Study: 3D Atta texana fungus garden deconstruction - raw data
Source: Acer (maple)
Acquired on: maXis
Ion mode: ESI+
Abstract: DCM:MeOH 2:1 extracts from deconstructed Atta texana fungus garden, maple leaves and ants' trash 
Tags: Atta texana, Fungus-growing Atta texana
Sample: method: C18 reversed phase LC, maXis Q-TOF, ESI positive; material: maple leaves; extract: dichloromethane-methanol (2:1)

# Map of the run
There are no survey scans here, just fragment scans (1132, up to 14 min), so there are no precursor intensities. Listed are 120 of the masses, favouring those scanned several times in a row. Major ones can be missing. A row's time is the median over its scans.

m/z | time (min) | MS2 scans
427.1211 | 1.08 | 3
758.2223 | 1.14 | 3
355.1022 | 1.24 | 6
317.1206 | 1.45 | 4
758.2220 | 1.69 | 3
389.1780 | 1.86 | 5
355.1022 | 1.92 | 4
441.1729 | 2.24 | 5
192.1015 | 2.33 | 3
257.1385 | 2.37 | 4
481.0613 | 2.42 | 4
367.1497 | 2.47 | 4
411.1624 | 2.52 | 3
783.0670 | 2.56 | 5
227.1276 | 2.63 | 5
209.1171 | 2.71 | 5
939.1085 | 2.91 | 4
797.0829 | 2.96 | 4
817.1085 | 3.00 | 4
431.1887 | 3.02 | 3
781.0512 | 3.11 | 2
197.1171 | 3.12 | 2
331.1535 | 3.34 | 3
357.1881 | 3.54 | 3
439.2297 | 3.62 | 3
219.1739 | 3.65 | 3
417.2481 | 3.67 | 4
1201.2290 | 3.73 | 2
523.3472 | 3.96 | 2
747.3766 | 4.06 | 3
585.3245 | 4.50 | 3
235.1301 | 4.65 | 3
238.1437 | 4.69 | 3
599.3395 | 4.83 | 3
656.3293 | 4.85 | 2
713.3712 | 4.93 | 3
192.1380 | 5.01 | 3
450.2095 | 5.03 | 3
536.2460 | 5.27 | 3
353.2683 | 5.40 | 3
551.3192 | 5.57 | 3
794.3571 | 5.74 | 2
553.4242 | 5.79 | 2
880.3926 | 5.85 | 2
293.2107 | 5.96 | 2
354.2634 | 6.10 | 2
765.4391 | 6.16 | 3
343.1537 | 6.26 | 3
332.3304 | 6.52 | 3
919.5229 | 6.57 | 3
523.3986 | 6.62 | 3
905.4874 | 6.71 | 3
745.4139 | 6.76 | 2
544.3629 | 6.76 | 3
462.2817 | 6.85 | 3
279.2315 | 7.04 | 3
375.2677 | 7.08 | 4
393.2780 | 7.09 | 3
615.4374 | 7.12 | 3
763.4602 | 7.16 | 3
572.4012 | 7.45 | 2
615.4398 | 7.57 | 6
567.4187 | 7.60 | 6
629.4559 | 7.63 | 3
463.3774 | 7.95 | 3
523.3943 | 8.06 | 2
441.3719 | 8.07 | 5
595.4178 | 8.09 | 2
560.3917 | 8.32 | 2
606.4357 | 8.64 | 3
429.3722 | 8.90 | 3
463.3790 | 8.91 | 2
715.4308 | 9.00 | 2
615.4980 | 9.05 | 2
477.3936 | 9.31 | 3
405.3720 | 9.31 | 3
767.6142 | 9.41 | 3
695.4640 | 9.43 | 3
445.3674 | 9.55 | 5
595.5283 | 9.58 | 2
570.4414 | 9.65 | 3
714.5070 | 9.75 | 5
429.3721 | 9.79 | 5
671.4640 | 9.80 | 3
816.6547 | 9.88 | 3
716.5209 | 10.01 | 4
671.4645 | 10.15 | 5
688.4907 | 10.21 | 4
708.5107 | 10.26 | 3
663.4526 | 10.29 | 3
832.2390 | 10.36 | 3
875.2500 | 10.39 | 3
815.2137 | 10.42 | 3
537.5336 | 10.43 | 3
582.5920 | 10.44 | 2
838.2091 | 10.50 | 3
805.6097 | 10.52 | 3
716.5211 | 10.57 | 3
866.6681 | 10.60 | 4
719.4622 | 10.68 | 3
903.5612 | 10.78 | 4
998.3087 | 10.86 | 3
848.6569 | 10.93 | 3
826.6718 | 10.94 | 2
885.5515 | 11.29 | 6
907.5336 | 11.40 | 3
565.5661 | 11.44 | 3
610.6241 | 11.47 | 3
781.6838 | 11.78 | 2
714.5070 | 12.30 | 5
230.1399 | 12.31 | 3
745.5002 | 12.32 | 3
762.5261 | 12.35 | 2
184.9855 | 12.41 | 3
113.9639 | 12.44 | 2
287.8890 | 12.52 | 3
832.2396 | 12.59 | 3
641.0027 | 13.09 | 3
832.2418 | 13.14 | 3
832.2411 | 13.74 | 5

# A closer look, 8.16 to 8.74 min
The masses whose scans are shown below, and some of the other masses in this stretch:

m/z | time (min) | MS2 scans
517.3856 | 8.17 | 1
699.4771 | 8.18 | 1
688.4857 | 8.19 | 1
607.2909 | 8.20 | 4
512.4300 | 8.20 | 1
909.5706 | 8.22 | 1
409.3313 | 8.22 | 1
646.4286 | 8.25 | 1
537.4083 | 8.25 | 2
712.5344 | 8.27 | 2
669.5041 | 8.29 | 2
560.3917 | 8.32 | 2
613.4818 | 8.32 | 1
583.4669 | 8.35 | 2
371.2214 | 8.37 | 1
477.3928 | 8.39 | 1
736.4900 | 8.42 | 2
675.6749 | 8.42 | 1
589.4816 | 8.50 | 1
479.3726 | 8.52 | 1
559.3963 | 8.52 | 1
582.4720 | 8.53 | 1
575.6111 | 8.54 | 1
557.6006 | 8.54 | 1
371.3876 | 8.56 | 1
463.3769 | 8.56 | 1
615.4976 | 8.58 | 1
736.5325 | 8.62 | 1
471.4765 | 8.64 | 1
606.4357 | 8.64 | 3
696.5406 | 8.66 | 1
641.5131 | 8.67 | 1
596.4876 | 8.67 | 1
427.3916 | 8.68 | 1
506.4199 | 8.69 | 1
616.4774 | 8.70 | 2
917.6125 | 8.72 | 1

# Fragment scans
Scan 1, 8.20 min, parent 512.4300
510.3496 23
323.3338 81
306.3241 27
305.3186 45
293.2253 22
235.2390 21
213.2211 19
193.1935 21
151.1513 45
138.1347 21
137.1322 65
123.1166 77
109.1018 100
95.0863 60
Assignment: Best ion formula, uncertain: C30H58NO5+.
Peak formulas, by exact mass: 95.0863 C7H11+ | 109.1018 C8H13+ | 123.1166 C9H15+ | 137.1322 C10H17+ | 213.2211 C14H29O+ | 305.3186 C22H41+

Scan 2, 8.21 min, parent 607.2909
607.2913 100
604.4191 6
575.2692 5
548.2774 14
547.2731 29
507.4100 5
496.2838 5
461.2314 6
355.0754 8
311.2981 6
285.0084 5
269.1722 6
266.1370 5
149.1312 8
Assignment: Best ion formula, uncertain: C36H39N4O5+. A better scan would help confirm this.

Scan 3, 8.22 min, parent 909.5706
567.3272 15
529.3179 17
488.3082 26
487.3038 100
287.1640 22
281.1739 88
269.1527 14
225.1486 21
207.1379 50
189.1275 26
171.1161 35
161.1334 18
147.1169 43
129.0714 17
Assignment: Small ions: 171.1161 C13H15+, 147.1169 C11H15+.

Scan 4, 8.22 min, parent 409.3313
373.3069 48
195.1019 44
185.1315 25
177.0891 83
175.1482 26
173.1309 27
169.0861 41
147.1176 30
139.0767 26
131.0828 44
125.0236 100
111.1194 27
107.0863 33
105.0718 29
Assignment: Best ion formula, uncertain: C25H45O4+.

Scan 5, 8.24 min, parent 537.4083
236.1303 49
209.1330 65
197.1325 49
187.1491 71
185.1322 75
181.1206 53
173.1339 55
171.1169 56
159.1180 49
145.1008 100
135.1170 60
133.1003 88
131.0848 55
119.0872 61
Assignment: C39H53O+; most likely C39H52O as [M+H]+. No structure assigned. Likely class: Prenol lipids.
Peak formulas, by exact mass: 131.0848 C10H11+ | 133.1003 C10H13+ | 135.1170 C10H15+ | 145.1008 C11H13+ | 171.1169 C13H15+ | 185.1322 C14H17+ | 197.1325 C15H17+ | 209.1330 C16H17+

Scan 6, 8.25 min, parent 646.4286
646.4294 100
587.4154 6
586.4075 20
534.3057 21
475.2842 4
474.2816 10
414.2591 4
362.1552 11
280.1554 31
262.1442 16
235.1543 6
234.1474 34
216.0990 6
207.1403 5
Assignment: Best ion formula, uncertain: C35H61NNaO8+. A better scan would help confirm this.
Peak formulas, by exact mass: 216.0990 C11H15NNaO2+ | 234.1474 C12H21NNaO2+ | 235.1543 C11H23O5+ | 262.1442 C15H20NO3+ | 280.1554 C15H22NO4+ | 474.2816 C25H41NNaO6+ | 534.3057 C27H45NNaO8+ | 586.4075 C33H57NNaO6+ (loss of C2H4O2) | 646.4294 C35H61NNaO8+ precursor

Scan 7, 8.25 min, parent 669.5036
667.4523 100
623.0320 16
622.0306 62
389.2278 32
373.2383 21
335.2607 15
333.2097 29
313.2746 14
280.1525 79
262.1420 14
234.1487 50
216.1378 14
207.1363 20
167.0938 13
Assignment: Unassigned.

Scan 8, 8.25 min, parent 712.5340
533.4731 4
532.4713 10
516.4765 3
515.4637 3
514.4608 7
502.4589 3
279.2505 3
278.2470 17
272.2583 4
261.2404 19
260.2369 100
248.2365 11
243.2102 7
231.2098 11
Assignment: A weak lead: HexCer 34:3;O3, C40H73NO9, [M+H]+.
Peak formulas, by exact mass: 231.2098 C17H27+ | 243.2102 C18H27+ | 248.2365 C17H30N+ | 260.2369 C18H30N+ | 278.2470 C18H32NO+ | 514.4608 C34H60NO2+ | 532.4713 C34H62NO3+

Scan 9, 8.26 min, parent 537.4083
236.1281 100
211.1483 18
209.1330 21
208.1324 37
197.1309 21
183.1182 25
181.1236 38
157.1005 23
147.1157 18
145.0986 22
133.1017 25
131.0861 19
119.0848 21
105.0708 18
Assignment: Best ion formula, uncertain: C39H53O+. A better scan would help confirm this.

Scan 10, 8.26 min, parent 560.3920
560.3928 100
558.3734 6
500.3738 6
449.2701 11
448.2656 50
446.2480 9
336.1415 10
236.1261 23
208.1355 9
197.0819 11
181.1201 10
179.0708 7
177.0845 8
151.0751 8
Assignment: C31H55NNaO6+; most likely C31H55NO6 as [M+Na]+. No structure assigned. A better scan would help confirm this.
Peak formulas, by exact mass: 151.0751 C9H11O2+ | 179.0708 C10H11O3+ | 181.1201 C9H18NaO2+ | 236.1261 C11H19NNaO3+ | 336.1415 C15H23NNaO6+ | 448.2656 C23H39NNaO6+ | 500.3738 C31H50NO4+ | 560.3928 C31H55NNaO6+ precursor

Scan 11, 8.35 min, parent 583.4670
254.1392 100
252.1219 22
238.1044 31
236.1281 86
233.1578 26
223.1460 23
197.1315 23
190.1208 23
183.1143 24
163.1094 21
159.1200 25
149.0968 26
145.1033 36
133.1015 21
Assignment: Small ions: 149.0968 C10H13O+, 133.1015 C10H13+.

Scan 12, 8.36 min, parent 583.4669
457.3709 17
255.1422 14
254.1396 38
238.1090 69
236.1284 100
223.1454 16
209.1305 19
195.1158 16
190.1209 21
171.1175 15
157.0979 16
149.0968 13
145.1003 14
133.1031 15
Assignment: Small ions: 171.1175 C13H15+, 149.0968 C10H13O+, 145.1003 C11H13+.

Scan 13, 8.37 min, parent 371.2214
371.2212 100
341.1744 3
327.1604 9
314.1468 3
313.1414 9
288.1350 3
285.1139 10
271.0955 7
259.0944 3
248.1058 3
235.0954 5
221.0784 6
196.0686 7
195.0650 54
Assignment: Best ion formula, uncertain: C23H31O4+.
Peak formulas, by exact mass: 195.0650 C10H11O4+ | 235.0954 C13H15O4+ | 271.0955 C16H15O4+ | 327.1604 C20H23O4+ (loss of C3H8) | 341.1744 C21H25O4+ (loss of C2H6) | 371.2212 C23H31O4+ precursor

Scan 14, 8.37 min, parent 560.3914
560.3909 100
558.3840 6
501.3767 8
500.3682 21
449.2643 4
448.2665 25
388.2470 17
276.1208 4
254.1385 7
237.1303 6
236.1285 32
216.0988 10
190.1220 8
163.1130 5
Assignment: C31H55NNaO6+; most likely C31H55NO6 as [M+Na]+. No structure assigned.
Peak formulas, by exact mass: 190.1220 C12H16NO+ | 216.0988 C11H15NNaO2+ | 236.1285 C13H18NO3+ | 254.1385 C13H20NO4+ | 276.1208 C13H19NNaO4+ | 388.2470 C21H35NNaO4+ | 448.2665 C23H39NNaO6+ | 500.3682 C29H51NNaO4+ (loss of C2H4O2) | 501.3767 C29H52NNaO4+•

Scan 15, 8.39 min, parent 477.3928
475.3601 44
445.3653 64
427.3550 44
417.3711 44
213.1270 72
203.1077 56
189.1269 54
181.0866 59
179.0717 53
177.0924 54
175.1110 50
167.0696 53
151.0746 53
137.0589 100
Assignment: C30H53O4+; most likely C30H52O4 as [M+H]+. No structure assigned.
Peak formulas, by exact mass: 137.0589 C8H9O2+ | 151.0746 C9H11O2+ | 167.0696 C9H11O3+ | 175.1110 C12H15O+ | 181.0866 C10H13O3+ | 189.1269 C13H17O+ | 213.1270 C15H17O+ | 417.3711 C28H49O2+ (loss of C2H4O2) | 427.3550 C29H47O2+ | 445.3653 C29H49O3+ (loss of CH4O)

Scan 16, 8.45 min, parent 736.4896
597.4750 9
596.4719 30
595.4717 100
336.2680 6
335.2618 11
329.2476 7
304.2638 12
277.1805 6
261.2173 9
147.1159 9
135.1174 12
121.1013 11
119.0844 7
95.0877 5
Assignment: Level 3: PE 36:6 | C41H70NO8P | [M+H]+.
Peak formulas, by exact mass: 121.1013 C9H13+ | 135.1174 C10H15+ | 147.1159 C11H15+ | 277.1805 C17H25O3+ | 304.2638 C20H34NO+ | 329.2476 C22H33O2+ | 335.2618 C24H33N+• | 336.2680 C24H34N+ | 595.4717 C39H63O4+

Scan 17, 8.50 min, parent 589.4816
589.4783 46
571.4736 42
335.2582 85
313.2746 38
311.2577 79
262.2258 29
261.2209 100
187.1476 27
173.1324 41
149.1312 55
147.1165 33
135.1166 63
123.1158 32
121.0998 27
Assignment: C37H65O5+; most likely C37H64O5 as [M+H]+. No structure assigned.
Peak formulas, by exact mass: 135.1166 C10H15+ | 147.1165 C11H15+ | 173.1324 C13H17+ | 187.1476 C14H19+ | 261.2209 C18H29O+ | 311.2577 C19H35O3+ | 313.2746 C19H37O3+ | 335.2582 C21H35O3+ | 571.4736 C37H63O4+ (loss of H2O) | 589.4783 C37H65O5+ precursor

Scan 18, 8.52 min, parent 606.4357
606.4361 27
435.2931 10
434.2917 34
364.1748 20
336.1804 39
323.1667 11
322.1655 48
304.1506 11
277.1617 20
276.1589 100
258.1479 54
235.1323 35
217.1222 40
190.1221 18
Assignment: Best ion formula, uncertain: C35H60NO7+. A better scan would help confirm this.
Peak formulas, by exact mass: 190.1221 C12H16NO+ | 217.1222 C14H17O2+ | 235.1323 C14H19O3+ | 258.1479 C16H20NO2+ | 276.1589 C16H22NO3+ | 322.1655 C17H24NO5+ | 336.1804 C18H26NO5+ | 364.1748 C19H26NO6+ | 434.2917 C25H40NO5+ | 606.4361 C35H60NO7+ precursor

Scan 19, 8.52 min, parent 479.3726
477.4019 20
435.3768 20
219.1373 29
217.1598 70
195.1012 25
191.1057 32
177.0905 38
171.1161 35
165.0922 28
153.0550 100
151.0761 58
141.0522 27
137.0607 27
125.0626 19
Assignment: Best ion formula, uncertain: C29H51O5+.

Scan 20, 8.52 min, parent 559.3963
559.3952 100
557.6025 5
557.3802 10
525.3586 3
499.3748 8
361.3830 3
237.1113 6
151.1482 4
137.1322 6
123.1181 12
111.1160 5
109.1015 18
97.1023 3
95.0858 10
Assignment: Best ion formula, uncertain: C32H56NaO6+.
Peak formulas, by exact mass: 95.0858 C7H11+ | 109.1015 C8H13+ | 111.1160 C8H15+ | 137.1322 C10H17+ | 151.1482 C11H19+ | 237.1113 C13H17O4+ | 361.3830 C26H49+ | 499.3748 C30H52NaO4+ (loss of C2H4O2) | 559.3952 C32H56NaO6+ precursor

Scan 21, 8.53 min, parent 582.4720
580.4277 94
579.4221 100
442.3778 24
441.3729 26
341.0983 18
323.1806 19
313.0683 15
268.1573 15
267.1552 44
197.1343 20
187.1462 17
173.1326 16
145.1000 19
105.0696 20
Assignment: Small ions: 173.1326 C13H17+, 105.0696 C8H9+.

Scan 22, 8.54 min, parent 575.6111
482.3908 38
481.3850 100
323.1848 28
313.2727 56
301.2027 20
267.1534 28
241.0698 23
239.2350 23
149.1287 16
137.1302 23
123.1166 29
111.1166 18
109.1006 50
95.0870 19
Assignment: The ion is C40H79O+. A better scan would help confirm this. Much of the strong signal is not assigned to this ion.

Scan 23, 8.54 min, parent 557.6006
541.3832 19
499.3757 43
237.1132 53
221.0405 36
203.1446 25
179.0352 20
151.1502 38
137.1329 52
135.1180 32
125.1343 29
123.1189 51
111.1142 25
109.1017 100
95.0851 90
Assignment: Best ion formula, uncertain: C40H77+. Much of the strong signal is not assigned to this ion.

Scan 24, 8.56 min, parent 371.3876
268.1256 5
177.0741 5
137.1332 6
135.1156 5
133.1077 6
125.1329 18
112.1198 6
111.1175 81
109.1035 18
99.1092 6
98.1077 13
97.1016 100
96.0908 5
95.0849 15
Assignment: Best ion formula, uncertain: C24H51O2+. Likely class: Fatty Acyls. A better scan would help confirm this.
Peak formulas, by exact mass: 95.0849 C7H11+ | 97.1016 C7H13+ | 111.1175 C8H15+ | 125.1329 C9H17+ | 137.1332 C10H17+

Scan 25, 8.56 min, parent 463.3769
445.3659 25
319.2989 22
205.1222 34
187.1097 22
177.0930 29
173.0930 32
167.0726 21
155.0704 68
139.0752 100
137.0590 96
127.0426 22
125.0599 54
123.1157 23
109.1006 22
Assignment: Best ion formula, uncertain: C29H51O4+.
Candidates for C29H50O4 [M+H]+, with the chance of each: Alpha-Tocospiro A, CC(=O)C1(O)C(C)=C(C)C(=O)C12CCC(C)(CCCC(C)CCCC(C)CCCC(C)C)O2 (0.21) | CC(=O)C12OC(C)(CCCC(C)CCCC(C)CCCC(C)C)CCC1(O)C(=O)C(C)=C2C (0.03) | something else (0.76)
Peak formulas, by exact mass: 109.1006 C8H13+ | 125.0599 C7H9O2+ | 137.0590 C8H9O2+ | 139.0752 C8H11O2+ | 155.0704 C8H11O3+ | 205.1222 C13H17O2+ | 319.2989 C22H39O+ | 445.3659 C29H49O3+ (loss of H2O)

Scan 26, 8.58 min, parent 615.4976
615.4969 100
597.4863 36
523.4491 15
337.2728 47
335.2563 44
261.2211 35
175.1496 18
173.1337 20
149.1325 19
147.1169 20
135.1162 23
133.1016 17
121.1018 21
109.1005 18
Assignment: Best ion formula, uncertain: C39H67O5+.
Peak formulas, by exact mass: 109.1005 C8H13+ | 121.1018 C9H13+ | 133.1016 C10H13+ | 135.1162 C10H15+ | 147.1169 C11H15+ | 149.1325 C11H17+ | 261.2211 C18H29O+ | 335.2563 C21H35O3+ | 337.2728 C21H37O3+ | 523.4491 C36H59O2+ (loss of C3H8O3) | 597.4863 C39H65O4+ (loss of H2O) | 615.4969 C39H67O5+ precursor

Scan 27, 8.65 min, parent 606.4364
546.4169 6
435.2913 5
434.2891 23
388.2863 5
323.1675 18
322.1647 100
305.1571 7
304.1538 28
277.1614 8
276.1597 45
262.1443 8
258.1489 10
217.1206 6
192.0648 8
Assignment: Best ion formula, uncertain: C35H60NO7+. A better scan would help confirm this.
Peak formulas, by exact mass: 192.0648 C10H10NO3+ | 258.1489 C16H20NO2+ | 262.1443 C15H20NO3+ | 276.1597 C16H22NO3+ | 304.1538 C17H22NO4+ | 322.1647 C17H24NO5+ | 388.2863 C24H38NO3+ | 434.2891 C25H40NO5+ | 546.4169 C33H56NO5+ (loss of C2H4O2)

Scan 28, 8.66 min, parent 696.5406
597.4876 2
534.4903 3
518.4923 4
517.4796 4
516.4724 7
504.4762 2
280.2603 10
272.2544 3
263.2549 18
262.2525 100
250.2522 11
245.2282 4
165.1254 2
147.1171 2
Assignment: C40H74NO8+; most likely C40H73NO8 as [M+H]+. No structure assigned. Likely class: Sphingolipids.
Peak formulas, by exact mass: 250.2522 C17H32N+ | 262.2525 C18H32N+

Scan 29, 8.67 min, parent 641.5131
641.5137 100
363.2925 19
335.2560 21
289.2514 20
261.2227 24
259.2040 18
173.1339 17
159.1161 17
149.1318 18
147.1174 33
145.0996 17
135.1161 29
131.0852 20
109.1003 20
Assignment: C41H69O5+; most likely C41H68O5 as [M+H]+. No structure assigned. Likely class: Glycerolipids.
Peak formulas, by exact mass: 109.1003 C8H13+ | 131.0852 C10H11+ | 135.1161 C10H15+ | 147.1174 C11H15+ | 149.1318 C11H17+ | 159.1161 C12H15+ | 289.2514 C20H33O+ | 641.5137 C41H69O5+ precursor

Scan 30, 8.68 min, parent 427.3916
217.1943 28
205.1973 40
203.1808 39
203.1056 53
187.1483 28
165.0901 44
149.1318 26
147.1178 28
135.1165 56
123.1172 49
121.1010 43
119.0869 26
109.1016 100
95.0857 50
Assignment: The ion is C30H51O+. Likely class: Prenol lipids.
Candidates for C30H50O [M+H]+, with the chance of each: Friedelin, CC1C(=O)CCC2C1(C)CCC1C2(C)CCC2(C)C3CC(C)(C)CCC3(C)CCC12C (0.10) | cycloartenol, CC(C)=CCCC(C)C1CCC2(C)C3CCC4C(C)(C)C(O)CCC45CC35CCC12C (0.07) | 3-Epilupeol, C=C(C)C1CCC2(C)CCC3(C)C(CCC4C5(C)CCC(O)C(C)(C)C5CCC43C)C12 (0.06) | something else (0.77)
Peak formulas, by exact mass: 95.0857 C7H11+ | 109.1016 C8H13+ | 121.1010 C9H13+ | 123.1172 C9H15+ | 135.1165 C10H15+ | 149.1318 C11H17+ | 187.1483 C14H19+ | 217.1943 C16H25+

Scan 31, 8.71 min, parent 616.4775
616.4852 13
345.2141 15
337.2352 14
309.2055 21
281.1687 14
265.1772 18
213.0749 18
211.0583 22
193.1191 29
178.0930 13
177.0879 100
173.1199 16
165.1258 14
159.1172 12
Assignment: Small ions: 159.1172 C12H15+.

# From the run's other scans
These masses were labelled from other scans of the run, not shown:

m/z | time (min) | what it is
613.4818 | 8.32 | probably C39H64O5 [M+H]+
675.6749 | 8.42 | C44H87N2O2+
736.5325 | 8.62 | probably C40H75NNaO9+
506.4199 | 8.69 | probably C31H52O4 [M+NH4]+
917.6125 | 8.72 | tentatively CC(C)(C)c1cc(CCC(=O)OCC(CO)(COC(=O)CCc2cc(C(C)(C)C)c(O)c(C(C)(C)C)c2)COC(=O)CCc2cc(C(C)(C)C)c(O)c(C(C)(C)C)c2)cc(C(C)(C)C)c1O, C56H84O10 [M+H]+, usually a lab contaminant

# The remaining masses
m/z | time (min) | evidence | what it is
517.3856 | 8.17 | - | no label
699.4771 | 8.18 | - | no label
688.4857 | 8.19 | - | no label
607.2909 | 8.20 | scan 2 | tentatively C36H39N4O5+
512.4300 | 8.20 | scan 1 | tentatively C30H58NO5+
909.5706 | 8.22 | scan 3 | no label
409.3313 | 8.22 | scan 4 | tentatively C25H45O4+
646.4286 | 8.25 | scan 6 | tentatively C35H61NNaO8+
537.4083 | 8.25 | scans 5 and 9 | probably C39H52O [M+H]+
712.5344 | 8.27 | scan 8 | tentatively HexCer 34:3;O3, C40H73NO9 [M+H]+
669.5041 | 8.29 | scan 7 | no label
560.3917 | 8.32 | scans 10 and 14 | probably C31H55NO6 [M+Na]+
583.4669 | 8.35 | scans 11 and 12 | no label
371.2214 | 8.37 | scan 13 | tentatively C23H31O4+
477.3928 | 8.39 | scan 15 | probably C30H52O4 [M+H]+
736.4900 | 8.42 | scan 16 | PE 36:6, C41H70NO8P [M+H]+
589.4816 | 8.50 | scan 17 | probably C37H64O5 [M+H]+
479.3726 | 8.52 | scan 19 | tentatively C29H51O5+
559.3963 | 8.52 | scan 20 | tentatively C32H56NaO6+
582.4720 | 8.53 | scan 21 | no label
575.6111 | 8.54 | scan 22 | probably C40H79O+ (the spectrum may be mixed)
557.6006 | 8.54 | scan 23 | tentatively C40H77+ (the spectrum may be mixed)
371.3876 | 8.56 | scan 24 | tentatively C24H51O2+
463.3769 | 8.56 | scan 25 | tentatively C29H51O4+
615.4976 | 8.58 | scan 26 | tentatively C39H67O5+
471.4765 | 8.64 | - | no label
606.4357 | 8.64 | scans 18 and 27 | tentatively C35H60NO7+
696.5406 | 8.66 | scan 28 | probably C40H73NO8 [M+H]+
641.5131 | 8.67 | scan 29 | probably C41H68O5 [M+H]+
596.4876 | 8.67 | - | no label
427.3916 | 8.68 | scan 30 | C30H51O+
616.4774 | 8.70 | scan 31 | no label